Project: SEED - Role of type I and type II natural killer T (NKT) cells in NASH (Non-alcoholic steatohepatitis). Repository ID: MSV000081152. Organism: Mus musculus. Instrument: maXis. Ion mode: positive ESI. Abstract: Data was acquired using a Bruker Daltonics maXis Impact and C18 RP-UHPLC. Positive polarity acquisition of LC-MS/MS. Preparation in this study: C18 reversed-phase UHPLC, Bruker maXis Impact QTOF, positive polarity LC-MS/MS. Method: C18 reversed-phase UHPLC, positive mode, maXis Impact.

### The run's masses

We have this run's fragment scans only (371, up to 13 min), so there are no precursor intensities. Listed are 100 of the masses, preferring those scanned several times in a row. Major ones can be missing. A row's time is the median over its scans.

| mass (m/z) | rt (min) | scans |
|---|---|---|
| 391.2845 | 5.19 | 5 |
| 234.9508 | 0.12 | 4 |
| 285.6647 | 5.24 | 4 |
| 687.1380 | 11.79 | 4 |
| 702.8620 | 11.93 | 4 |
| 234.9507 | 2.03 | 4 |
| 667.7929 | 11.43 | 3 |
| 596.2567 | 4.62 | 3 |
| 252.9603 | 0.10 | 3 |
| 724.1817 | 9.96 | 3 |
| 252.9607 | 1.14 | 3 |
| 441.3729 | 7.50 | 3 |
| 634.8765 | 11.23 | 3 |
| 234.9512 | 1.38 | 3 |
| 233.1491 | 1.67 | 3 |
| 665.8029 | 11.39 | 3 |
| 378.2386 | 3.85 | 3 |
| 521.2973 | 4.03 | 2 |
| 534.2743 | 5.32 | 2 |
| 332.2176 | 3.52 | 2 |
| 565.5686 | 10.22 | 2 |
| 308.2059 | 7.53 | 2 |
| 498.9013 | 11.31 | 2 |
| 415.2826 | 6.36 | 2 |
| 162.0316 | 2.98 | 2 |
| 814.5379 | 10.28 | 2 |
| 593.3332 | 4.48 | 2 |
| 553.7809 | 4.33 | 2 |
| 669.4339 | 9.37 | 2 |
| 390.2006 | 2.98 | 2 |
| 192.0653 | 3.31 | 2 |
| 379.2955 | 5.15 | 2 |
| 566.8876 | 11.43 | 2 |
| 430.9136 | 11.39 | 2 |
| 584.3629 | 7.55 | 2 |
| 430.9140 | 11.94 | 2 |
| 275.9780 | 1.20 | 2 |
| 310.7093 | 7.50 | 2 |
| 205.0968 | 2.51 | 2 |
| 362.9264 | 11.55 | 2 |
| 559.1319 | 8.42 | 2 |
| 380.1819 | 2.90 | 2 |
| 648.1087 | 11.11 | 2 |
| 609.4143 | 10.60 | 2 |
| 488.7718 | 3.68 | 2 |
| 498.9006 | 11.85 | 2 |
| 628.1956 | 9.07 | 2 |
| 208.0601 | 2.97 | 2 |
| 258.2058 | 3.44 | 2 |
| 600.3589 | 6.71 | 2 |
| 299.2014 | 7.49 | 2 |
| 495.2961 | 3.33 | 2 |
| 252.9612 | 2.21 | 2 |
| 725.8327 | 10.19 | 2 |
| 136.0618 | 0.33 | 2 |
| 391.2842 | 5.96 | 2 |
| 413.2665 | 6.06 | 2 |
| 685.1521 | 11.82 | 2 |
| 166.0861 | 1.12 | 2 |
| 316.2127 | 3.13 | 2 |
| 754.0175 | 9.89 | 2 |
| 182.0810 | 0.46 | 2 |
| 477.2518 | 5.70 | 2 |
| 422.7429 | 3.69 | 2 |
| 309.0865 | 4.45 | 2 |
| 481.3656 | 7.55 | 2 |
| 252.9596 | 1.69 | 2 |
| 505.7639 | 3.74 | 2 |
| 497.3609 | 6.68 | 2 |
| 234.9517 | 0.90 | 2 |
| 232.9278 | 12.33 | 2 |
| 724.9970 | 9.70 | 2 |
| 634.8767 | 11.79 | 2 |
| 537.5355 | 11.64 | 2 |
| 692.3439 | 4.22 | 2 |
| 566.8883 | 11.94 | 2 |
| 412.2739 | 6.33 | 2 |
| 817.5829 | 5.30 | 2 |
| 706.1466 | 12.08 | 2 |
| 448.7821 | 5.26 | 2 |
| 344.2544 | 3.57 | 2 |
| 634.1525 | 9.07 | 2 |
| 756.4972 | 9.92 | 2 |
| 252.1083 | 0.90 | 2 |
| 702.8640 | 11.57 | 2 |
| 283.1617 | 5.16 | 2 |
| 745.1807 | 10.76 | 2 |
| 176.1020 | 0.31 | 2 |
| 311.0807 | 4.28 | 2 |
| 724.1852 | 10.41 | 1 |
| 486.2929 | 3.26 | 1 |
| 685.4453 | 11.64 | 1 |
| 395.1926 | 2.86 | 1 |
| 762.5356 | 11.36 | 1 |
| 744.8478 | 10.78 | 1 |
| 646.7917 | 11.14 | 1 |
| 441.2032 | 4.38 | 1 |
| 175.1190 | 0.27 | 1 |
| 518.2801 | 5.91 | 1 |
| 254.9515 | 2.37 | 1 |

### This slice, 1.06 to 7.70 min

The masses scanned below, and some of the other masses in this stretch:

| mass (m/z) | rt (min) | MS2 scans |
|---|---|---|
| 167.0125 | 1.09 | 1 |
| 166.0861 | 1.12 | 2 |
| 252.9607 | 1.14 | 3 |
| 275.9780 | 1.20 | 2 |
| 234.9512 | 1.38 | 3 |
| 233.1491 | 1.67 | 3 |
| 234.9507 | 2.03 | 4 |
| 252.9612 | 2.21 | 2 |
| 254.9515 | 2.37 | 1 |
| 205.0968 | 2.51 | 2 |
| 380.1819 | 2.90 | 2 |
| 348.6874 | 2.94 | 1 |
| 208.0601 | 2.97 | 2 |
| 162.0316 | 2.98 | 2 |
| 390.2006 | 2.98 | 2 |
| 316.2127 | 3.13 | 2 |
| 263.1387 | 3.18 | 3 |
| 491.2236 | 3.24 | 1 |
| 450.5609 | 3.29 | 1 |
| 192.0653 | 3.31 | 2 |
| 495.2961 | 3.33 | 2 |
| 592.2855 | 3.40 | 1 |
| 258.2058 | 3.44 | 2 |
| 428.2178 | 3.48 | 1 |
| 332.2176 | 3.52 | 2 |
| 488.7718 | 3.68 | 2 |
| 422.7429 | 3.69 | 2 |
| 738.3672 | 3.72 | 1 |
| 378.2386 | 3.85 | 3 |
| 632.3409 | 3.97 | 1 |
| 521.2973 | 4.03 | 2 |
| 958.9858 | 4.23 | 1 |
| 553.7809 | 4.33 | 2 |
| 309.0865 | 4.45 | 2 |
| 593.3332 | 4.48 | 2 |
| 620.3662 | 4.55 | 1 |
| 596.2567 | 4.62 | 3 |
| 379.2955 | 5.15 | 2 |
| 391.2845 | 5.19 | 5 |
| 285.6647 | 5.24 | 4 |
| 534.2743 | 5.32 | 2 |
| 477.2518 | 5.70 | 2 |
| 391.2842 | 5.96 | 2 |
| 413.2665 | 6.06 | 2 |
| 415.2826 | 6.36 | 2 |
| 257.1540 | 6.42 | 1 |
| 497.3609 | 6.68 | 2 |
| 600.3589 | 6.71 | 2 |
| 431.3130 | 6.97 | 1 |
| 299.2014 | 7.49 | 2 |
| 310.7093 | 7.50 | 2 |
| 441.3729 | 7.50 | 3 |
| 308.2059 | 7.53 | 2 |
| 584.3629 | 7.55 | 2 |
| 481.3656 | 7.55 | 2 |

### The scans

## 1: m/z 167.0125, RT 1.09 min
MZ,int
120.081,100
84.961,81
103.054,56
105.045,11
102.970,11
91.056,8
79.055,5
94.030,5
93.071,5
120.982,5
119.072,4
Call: Reads as inorganic or metal-containing ion. This scan alone may not settle the call.

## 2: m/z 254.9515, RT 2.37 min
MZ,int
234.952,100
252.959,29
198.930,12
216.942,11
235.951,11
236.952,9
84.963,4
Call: Reads as inorganic or metal-containing ion.

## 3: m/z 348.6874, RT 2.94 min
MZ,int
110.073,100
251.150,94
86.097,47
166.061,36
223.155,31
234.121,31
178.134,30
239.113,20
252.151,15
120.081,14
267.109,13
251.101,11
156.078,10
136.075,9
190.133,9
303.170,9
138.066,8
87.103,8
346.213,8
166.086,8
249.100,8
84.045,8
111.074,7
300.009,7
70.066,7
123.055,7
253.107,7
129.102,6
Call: By mass alone: 138.066 C6H8N3O+, 129.102 C6H13N2O+, 123.055 C6H7N2O+, 120.081 C8H10N+, 84.045 C4H6NO+. Formula: undetermined. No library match.

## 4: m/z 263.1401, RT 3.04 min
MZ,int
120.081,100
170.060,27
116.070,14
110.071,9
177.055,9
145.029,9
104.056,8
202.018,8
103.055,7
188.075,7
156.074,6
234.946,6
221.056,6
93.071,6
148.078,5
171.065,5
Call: By mass alone: 120.081 C8H10N+, 116.070 C5H10NO2+. Commonly read as 120.081 (phenylalanine immonium), though other structures fit. Formula: undetermined. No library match.

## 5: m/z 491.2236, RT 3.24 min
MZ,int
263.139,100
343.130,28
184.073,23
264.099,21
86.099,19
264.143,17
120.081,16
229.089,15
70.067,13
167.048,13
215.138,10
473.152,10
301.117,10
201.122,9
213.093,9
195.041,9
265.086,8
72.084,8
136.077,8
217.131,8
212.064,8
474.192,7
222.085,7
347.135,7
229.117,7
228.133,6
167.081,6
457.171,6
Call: By mass alone: 167.081 C8H11N2O2+, 120.081 C8H10N+. Commonly read as 120.081 (phenylalanine immonium), though other structures fit. Formula: undetermined. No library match.

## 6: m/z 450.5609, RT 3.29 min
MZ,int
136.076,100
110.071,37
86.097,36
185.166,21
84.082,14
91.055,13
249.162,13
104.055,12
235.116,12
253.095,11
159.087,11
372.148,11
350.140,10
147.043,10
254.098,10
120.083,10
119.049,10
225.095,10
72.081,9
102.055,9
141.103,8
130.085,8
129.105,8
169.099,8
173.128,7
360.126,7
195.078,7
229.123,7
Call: By mass alone: 173.128 C8H17N2O2+, 136.076 C8H10NO+, 110.071 C5H8N3+, 102.055 C4H8NO2+, 91.055 C7H7+. Commonly read as 136.076 (tyrosine immonium), 110.071 (histidine immonium), though other structures fit. Formula: undetermined. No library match.

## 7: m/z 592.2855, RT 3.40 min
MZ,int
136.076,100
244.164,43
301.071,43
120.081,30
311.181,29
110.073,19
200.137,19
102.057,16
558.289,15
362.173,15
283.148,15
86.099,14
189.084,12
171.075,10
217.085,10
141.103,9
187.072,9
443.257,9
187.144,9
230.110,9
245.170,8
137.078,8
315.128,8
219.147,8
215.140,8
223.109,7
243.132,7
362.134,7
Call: By mass alone: 136.076 C8H10NO+, 120.081 C8H10N+. Commonly read as 136.076 (tyrosine immonium), 120.081 (phenylalanine immonium), though other structures fit. Formula: undetermined. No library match.

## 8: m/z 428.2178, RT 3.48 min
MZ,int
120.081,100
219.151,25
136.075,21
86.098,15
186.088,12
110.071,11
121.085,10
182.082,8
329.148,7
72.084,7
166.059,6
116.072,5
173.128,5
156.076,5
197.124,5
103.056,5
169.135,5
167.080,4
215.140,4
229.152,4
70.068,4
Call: Ion C23H30N3O5+, likely [M+H]+ of C23H29N3O5; structure open. This scan alone may not settle the call.
Peak formulas, by exact mass:
- 215.140 = C10H19N2O3+
- 186.088 = C7H12N3O3+
- 182.082 = C9H12NO3+
- 173.128 = C8H17N2O2+
- 156.076 = C6H10N3O2+
- 120.081 = C8H10N+
- 110.071 = C5H8N3+
Structure candidates for C23H29N3O5 [M+H]+, most likely first:
- Phe-Val-Tyr, CC(C)C(NC(=O)C(N)Cc1ccccc1)C(=O)NC(Cc1ccc(O)cc1)C(=O)O, p=0.15
- Val-Phe-Tyr, CC(C)C(N)C(=O)NC(Cc1ccccc1)C(=O)NC(Cc1ccc(O)cc1)C(=O)O, p=0.09
- Phe-Tyr-Val, CC(C)C(NC(=O)C(Cc1ccc(O)cc1)NC(=O)C(N)Cc1ccccc1)C(=O)O, p=0.06
- Tyr-Phe-Val, CC(C)C(NC(=O)C(Cc1ccccc1)NC(=O)C(N)Cc1ccc(O)cc1)C(=O)O, p=0.05
- something else, p=0.65

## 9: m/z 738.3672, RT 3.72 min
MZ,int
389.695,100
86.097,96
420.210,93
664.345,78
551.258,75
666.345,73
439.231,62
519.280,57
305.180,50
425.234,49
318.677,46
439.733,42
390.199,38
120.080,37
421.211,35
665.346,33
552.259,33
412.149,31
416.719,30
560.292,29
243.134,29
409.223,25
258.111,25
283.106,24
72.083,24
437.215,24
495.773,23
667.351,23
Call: Formula: undetermined. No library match.

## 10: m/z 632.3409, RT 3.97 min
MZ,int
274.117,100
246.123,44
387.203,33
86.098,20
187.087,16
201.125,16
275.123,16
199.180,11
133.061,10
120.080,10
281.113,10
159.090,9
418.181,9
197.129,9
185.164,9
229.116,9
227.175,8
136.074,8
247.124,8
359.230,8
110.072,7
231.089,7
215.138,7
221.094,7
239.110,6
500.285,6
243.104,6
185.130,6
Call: Tentatively CCC(C)C(NC(=O)C(CC(C)C)NC(=O)C(Cc1c[nH]c2ccccc12)NC(=O)C(N)CO)C(=O)NC(CC(N)=O)C(=O)O or a related isomer (C30H45N7O8, [M+H]+).
Peak formulas, by exact mass:
- 500.285 = C26H38N5O5+
- 359.230 = C16H31N4O5+
- 281.113 = C13H17N2O5+
- 246.123 = C13H16N3O2+
- 231.089 = C11H11N4O2+
- 227.175 = C12H23N2O2+
- 201.125 = C12H15N3+•
- 199.180 = C11H23N2O+
- 197.129 = C10H17N2O2+
- 187.087 = C11H11N2O+
- 185.164 = C10H21N2O+
- 185.130 = C9H17N2O2+
- 133.061 = C4H9N2O3+
- 120.080 = C8H10N+
- 110.072 = C5H8N3+
Structure candidates for C30H45N7O8 [M+H]+, most likely first:
- CCC(C)C(NC(=O)C(CC(C)C)NC(=O)C(Cc1c[nH]c2ccccc12)NC(=O)C(N)CO)C(=O)NC(CC(N)=O)C(=O)O, p=0.13
- CC(C)CC(NC(=O)C(CC(C)C)NC(=O)C(Cc1c[nH]c2ccccc12)NC(=O)C(N)CO)C(=O)NC(CC(N)=O)C(=O)O (in silico), p=0.04
- something else, p=0.83

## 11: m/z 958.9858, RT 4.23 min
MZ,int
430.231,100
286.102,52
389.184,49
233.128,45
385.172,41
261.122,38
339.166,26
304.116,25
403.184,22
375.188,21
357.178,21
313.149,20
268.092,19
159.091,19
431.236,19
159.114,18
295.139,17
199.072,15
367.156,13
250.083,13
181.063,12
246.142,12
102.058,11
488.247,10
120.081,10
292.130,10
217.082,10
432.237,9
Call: By mass alone: 159.091 C10H11N2+, 120.081 C8H10N+. Commonly read as 159.091 (tryptophan immonium), though other structures fit. Formula: undetermined. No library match.

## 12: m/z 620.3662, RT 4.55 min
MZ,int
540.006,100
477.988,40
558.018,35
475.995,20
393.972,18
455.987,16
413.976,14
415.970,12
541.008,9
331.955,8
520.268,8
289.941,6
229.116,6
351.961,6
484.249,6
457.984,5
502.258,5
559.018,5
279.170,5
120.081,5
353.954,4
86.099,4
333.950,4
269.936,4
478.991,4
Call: Ion formula C31H50N5O8+; adduct and structure open. This scan alone may not settle the call. Much of the strong signal is not assigned to this ion.

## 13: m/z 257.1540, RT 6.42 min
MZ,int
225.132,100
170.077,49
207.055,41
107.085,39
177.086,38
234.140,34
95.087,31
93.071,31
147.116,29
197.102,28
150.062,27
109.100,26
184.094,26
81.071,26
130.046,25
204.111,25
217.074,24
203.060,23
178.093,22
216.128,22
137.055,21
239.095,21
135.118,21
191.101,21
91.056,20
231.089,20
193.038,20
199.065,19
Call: By mass alone: 147.116 C11H15+, 107.085 C8H11+. Formula: undetermined. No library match.

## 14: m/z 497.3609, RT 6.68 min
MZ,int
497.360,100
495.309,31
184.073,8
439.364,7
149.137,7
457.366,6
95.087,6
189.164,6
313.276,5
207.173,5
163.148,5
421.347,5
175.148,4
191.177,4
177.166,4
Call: Tentative composition C32H49O4+. This scan alone may not settle the call.

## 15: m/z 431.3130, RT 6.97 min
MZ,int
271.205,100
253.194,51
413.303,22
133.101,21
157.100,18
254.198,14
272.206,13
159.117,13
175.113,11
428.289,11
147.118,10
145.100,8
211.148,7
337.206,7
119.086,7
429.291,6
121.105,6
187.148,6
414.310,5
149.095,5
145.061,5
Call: Neutral losses: H2O to 413.303. By mass alone: 159.117 C12H15+, 145.061 C5H9N2O3+, 119.086 C9H11+. Formula: undetermined. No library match.

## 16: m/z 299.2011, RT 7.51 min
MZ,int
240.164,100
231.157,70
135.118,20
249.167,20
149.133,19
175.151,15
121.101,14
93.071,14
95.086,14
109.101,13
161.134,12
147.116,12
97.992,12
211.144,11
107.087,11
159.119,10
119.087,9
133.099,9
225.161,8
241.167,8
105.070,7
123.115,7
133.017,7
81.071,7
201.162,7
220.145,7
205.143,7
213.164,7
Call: By mass alone: 149.133 C11H17+, 121.101 C9H13+, 109.101 C8H13+, 105.070 C8H9+, 95.086 C7H11+. Formula: undetermined. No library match.

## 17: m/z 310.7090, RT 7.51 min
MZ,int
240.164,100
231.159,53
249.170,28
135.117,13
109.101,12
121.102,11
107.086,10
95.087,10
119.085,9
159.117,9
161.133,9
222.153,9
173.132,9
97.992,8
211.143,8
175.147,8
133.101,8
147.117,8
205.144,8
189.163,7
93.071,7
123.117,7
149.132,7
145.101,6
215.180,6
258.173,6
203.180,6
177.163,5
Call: By mass alone: 109.101 C8H13+, 107.086 C8H11+. Formula: undetermined. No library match.

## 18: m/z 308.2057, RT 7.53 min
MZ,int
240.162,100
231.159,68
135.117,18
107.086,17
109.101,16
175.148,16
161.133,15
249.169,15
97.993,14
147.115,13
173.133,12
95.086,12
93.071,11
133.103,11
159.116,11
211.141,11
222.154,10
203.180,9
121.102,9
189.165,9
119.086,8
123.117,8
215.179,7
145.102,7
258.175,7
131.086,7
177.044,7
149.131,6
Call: By mass alone: 173.133 C13H17+, 161.133 C12H17+, 145.102 C11H13+, 135.117 C10H15+, 123.117 C9H15+, 119.086 C9H11+, 109.101 C8H13+, 107.086 C8H11+, 95.086 C7H11+. Formula: undetermined. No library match.

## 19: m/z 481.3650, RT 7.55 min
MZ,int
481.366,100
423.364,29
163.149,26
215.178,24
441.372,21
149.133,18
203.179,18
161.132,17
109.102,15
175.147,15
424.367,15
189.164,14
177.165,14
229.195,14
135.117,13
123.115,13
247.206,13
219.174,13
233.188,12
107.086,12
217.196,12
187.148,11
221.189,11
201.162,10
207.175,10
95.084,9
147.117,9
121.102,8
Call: Ion C30H50NaO3+, likely [M+Na]+ of C30H50O3; structure open.
Peak formulas, by exact mass:
- 481.366 = precursor
- 424.367 = C28H49NaO+•
- 247.206 = C17H27O+
- 233.188 = C14H26NaO+
- 229.195 = C17H25+
- 219.174 = C15H23O+
- 217.196 = C16H25+
- 207.175 = C14H23O+
- 203.179 = C15H23+
- 189.164 = C14H21+
- 187.148 = C14H19+
- 161.132 = C12H17+
- 149.133 = C11H17+
- 147.117 = C11H15+
- 135.117 = C10H15+
- 121.102 = C9H13+
- 109.102 = C8H13+
- 107.086 = C8H11+

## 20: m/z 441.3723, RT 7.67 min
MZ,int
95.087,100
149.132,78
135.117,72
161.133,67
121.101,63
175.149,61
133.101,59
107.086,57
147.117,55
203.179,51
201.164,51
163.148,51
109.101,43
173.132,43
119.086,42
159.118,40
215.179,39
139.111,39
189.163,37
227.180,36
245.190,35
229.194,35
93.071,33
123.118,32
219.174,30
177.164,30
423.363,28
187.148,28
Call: Elutes with scan 19, and the two masses fit one molecule, C30H50O3, as [M+Na]+ there and [M+H-H2O]+ here. Without that clue: Neutral formula C30H48O2 ([M+H]+); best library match Soyaspongenol C, SMILES CC1(C)C=CC2(C)CCC3(C)C(=CCC4C5(C)CCC(O)C(C)(CO)C5CCC43C)C2C1. Belongs to Lipids and lipid-like molecules / Prenol lipids.
Peak formulas, by exact mass:
- 423.363 = C30H47O+
- 227.180 = C17H23+
- 219.174 = C15H23O+
- 215.179 = C16H23+
- 203.179 = C15H23+
- 201.164 = C15H21+
- 189.163 = C14H21+
- 187.148 = C14H19+
- 177.164 = C13H21+
- 175.149 = C13H19+
- 173.132 = C13H17+
- 163.148 = C12H19+
- 161.133 = C12H17+
- 159.118 = C12H15+
- 149.132 = C11H17+
- 147.117 = C11H15+
- 135.117 = C10H15+
- 133.101 = C10H13+
- 123.118 = C9H15+
- 121.101 = C9H13+
- 119.086 = C9H11+
- 109.101 = C8H13+
- 107.086 = C8H11+

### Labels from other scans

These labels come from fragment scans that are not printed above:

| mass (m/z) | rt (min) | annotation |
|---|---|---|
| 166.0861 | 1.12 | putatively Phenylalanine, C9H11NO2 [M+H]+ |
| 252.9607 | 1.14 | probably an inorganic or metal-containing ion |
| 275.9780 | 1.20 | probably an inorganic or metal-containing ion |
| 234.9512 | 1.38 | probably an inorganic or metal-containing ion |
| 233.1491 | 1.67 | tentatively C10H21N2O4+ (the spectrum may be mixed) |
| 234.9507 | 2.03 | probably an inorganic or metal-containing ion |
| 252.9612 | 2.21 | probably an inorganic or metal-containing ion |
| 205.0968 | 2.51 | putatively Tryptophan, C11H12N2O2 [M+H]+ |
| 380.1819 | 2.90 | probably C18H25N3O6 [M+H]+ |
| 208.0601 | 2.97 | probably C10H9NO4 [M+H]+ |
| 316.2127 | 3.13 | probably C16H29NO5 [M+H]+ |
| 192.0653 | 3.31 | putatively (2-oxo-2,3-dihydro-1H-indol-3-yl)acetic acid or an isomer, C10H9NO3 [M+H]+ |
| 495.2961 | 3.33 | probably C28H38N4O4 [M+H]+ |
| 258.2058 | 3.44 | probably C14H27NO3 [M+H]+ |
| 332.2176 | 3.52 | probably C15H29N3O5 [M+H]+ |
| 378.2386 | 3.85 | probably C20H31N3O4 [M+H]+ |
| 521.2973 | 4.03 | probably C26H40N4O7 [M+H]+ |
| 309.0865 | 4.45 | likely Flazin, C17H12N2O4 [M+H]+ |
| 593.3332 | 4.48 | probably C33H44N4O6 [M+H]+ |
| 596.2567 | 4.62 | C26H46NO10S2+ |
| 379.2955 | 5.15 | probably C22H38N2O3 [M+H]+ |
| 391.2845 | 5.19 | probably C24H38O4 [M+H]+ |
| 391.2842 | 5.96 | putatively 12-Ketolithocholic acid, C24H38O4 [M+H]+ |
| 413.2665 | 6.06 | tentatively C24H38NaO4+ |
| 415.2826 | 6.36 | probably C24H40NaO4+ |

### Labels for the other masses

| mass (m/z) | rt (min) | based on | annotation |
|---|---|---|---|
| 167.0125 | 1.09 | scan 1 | probably an inorganic or metal-containing ion |
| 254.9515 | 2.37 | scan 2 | probably an inorganic or metal-containing ion |
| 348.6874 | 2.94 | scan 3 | unassigned |
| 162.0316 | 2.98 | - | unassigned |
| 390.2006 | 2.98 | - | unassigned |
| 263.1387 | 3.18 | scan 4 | unassigned |
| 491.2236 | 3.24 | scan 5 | unassigned |
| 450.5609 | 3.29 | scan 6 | unassigned |
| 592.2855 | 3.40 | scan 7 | unassigned |
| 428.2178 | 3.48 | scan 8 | probably C23H29N3O5 [M+H]+ |
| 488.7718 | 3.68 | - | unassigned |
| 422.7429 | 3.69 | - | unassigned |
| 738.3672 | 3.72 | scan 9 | unassigned |
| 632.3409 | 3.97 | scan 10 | tentatively CCC(C)C(NC(=O)C(CC(C)C)NC(=O)C(Cc1c[nH]c2ccccc12)NC(=O)C(N)CO)C(=O)NC(CC(N)=O)C(=O)O or an isomer, C30H45N7O8 [M+H]+ |
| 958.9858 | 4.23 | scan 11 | unassigned |
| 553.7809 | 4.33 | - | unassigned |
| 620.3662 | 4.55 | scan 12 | probably C31H50N5O8+ (the spectrum may be mixed) |
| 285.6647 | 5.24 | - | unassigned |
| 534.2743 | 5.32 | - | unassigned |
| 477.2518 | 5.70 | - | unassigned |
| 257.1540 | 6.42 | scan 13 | unassigned |
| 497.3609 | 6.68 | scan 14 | tentatively C32H49O4+ |
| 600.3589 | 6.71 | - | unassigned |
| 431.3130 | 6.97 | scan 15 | unassigned |
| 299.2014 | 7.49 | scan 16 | unassigned |
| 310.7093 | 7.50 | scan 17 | unassigned |
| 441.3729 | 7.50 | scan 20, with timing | putatively Soyaspongenol C, C30H48O2 [M+H]+, though it may just be [M+H-H2O]+ of the molecule that gives 481.3656 (C30H50O3) |
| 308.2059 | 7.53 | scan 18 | unassigned |
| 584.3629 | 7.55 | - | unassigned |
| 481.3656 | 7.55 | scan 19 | probably C30H50O3 [M+Na]+ |